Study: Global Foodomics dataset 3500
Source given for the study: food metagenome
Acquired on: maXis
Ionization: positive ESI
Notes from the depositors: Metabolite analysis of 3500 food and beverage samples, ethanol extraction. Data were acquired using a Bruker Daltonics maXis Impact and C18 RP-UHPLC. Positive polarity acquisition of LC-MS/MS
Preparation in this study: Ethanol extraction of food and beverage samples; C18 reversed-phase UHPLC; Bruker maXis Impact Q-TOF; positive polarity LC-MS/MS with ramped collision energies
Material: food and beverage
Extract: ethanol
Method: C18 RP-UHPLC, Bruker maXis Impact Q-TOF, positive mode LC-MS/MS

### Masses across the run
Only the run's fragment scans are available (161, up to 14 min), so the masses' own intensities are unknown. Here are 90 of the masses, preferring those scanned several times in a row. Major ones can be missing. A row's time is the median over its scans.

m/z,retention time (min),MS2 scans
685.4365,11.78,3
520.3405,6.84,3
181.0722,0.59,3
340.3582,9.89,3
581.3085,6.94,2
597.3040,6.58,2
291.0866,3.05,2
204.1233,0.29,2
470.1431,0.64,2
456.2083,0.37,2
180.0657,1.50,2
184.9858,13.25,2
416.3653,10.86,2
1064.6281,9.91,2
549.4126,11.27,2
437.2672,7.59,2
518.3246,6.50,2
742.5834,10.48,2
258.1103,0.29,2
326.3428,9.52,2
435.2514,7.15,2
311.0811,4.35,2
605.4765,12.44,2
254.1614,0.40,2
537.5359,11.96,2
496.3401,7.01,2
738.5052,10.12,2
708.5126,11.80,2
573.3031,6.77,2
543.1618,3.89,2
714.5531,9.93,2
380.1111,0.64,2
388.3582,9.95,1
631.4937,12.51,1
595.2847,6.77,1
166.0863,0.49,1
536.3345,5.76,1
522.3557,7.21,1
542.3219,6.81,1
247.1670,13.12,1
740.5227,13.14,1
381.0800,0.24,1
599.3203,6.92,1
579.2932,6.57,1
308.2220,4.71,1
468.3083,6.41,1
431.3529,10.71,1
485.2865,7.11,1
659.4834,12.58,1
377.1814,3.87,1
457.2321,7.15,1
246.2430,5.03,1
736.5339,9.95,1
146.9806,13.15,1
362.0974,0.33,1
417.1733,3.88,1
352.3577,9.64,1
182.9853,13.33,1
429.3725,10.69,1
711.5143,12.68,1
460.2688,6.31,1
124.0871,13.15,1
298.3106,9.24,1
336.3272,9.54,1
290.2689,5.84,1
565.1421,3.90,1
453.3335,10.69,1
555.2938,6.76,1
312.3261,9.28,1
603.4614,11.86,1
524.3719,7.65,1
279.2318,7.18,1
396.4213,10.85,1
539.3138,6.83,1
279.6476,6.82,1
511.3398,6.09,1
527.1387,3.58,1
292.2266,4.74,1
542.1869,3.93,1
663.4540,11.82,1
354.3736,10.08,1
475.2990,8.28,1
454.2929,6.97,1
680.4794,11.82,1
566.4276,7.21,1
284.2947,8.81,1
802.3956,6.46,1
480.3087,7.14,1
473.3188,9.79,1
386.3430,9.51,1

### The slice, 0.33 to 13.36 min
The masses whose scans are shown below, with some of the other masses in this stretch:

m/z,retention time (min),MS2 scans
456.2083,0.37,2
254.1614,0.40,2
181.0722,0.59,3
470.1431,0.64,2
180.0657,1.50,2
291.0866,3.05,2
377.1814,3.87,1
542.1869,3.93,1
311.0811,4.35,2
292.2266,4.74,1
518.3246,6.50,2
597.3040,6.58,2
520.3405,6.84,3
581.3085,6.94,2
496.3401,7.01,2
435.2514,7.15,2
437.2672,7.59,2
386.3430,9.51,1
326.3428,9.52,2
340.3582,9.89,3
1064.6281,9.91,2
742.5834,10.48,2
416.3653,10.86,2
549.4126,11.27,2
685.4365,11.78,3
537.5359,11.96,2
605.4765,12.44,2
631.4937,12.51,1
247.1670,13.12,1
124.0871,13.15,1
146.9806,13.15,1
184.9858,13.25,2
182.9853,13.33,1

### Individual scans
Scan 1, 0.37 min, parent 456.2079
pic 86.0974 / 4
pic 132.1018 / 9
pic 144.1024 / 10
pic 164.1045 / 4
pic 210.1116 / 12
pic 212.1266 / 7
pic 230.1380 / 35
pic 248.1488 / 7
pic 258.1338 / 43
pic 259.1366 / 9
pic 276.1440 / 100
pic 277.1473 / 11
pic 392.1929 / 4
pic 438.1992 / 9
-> C18H34NO12+; most likely C18H33NO12 as [M+H]+. No structure assigned. Confidence 0.98.
Structure candidates for C18H33NO12 [M+H]+, most likely first:
- CC(C)CC(NCC1(O)OCC(O)C(OC2OC(CO)C(O)C(O)C2O)C1O)C(=O)O (0.23)
- CC(C)CC(NCC1(O)OC(CO)C(OC2OC(CO)C(O)C(O)C2O)C1O)C(=O)O (0.13)
- none of these (0.64)
Peak formulas, by exact mass:
- 438.1992 C18H32NO11+ loss of H2O
- 276.1440 C12H22NO6+
- 258.1338 C12H20NO5+
- 248.1488 C11H22NO5+
- 144.1024 C7H14NO2+
- 132.1018 C6H14NO2+
- 86.0974 C5H12N+

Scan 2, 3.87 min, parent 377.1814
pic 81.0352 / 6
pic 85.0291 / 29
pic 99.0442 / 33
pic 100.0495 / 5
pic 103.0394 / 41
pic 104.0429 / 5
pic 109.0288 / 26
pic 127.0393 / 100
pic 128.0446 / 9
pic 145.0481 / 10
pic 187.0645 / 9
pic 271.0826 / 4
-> Ion formula C17H29O9+; adduct and structure open. Confidence 0.93.
Structure candidates for C17H30O10 [M+H-H2O]+, most likely first:
- CCCC(C)OC1OC(COC(=O)CC(C)(O)CC(=O)O)C(O)C(O)C1O (0.11)
- none of these (0.89)
Peak formulas, by exact mass:
- 127.0393 C6H7O3+
- 109.0288 C6H5O2+
- 103.0394 C4H7O3+
- 99.0442 C5H7O2+
- 85.0291 C4H5O2+

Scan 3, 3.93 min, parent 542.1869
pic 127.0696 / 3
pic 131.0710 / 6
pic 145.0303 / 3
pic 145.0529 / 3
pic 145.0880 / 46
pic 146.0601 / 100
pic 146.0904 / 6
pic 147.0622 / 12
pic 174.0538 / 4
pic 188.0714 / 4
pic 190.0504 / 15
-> Ion formula C24H32NO13+; adduct and structure open. Confidence 0.91.
Peak formulas, by exact mass:
- 190.0504 C10H8NO3+
- 146.0601 C9H8NO+
- 145.0880 C10H11N+•
- 131.0710 C6H11O3+

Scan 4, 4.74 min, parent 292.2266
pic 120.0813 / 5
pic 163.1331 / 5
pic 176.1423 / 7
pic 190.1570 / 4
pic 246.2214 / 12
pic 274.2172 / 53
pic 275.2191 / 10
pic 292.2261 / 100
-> C18H30NO2+; most likely C18H29NO2 as [M+H]+. No structure assigned. Confidence 0.95.
Peak formulas, by exact mass:
- 292.2261 C18H30NO2+ precursor
- 274.2172 C18H28NO+ loss of H2O
- 246.2214 C17H28N+ loss of CH2O2
- 120.0813 C8H10N+

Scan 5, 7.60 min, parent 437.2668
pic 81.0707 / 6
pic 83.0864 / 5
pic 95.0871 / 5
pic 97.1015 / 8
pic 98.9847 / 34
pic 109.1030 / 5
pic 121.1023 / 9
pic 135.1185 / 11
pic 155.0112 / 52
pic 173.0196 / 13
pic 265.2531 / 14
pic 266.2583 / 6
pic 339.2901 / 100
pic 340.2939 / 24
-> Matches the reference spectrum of LPA 18:1: C21H41O7P, ion [M+H]+.
Peak formulas, by exact mass:
- 339.2901 C21H39O3+ loss of H3PO4
- 265.2531 C18H33O+
- 155.0112 C3H8O5P+
- 121.1023 C9H13+
- 98.9847 H4O4P+
- 97.1015 C7H13+
- 83.0864 C6H11+
- 81.0707 C6H9+

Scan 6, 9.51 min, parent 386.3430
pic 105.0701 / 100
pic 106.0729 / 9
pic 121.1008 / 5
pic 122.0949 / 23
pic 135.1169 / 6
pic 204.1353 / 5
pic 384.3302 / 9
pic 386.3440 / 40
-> Ion formula C26H44NO+; adduct and structure open. Confidence 1.00.
Peak formulas, by exact mass:
- 386.3440 C26H44NO+ precursor
- 135.1169 C10H15+
- 121.1008 C9H13+
- 105.0701 C8H9+

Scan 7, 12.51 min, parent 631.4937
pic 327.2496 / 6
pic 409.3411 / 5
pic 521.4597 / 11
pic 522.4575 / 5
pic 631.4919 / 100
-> Tentative composition C37H68NaO6+. A better scan would help confirm this.

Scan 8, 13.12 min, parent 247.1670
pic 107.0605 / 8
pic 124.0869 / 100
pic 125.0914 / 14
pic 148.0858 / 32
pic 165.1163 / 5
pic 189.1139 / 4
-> Tentative composition C12H19N6+. Confidence 0.74.
Peak formulas, by exact mass:
- 189.1139 C10H13N4+ loss of C2H6N2
- 124.0869 C6H10N3+
- 107.0605 C6H7N2+

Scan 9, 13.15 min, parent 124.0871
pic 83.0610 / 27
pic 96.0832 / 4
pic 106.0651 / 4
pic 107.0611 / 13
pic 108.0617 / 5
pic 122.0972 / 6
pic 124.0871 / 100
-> Ion formula C6H10N3+; adduct and structure open. Confidence 1.00. Likely class: Diazines.
Peak formulas, by exact mass:
- 124.0871 C6H10N3+ precursor
- 107.0611 C6H7N2+ loss of NH3
- 83.0610 C4H7N2+ loss of C2H3N

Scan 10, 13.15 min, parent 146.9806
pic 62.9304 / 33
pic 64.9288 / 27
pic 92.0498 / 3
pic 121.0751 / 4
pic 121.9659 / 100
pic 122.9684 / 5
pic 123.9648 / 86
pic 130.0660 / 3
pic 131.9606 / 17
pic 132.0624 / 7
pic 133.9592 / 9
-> Reads as inorganic or metal-containing ion. Confidence 0.80.

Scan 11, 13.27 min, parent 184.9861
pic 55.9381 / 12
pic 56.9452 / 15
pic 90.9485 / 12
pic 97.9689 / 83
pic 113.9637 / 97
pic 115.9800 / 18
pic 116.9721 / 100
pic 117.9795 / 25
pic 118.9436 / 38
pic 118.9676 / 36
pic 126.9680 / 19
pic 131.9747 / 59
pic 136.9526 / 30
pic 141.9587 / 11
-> Reads as inorganic or metal-containing ion. A better scan would help confirm this. Confidence 0.75.

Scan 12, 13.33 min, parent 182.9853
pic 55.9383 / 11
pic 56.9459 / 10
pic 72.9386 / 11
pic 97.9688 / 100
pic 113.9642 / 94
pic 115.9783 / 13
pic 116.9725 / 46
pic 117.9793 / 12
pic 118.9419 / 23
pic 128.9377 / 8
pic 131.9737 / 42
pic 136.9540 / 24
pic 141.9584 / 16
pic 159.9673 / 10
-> Reads as inorganic or metal-containing ion. Confidence 0.80.

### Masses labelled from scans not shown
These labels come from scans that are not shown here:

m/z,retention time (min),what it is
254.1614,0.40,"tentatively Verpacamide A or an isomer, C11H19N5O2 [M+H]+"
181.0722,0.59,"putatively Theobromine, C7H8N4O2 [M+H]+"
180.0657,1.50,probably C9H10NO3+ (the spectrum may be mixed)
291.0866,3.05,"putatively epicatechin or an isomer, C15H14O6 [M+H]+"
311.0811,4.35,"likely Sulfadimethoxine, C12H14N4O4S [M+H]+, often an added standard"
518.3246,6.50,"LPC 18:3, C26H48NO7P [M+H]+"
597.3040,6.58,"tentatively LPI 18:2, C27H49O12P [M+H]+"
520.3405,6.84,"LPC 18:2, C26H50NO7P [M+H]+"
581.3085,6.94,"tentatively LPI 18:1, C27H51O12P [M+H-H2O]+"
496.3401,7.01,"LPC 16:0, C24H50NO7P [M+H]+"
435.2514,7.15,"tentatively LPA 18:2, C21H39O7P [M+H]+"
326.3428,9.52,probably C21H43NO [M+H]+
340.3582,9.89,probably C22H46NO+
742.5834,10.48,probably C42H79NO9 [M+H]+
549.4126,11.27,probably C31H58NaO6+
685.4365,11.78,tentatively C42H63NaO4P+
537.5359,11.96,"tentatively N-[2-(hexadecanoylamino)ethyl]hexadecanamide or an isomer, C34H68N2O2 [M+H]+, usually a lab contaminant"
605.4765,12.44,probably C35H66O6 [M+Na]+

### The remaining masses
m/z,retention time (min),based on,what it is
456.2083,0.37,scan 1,probably C18H33NO12 [M+H]+
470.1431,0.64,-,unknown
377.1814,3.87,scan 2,C17H29O9+
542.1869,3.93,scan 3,C24H32NO13+
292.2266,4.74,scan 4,probably C18H29NO2 [M+H]+
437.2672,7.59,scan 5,"putatively LPA 18:1, C21H41O7P [M+H]+"
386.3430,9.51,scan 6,C26H44NO+
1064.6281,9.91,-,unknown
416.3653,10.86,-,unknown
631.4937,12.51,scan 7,tentatively C37H68NaO6+
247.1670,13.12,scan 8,tentatively C12H19N6+
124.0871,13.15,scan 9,C6H10N3+
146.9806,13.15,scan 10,probably an inorganic or metal-containing ion
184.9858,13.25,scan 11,probably an inorganic or metal-containing ion
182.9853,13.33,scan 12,probably an inorganic or metal-containing ion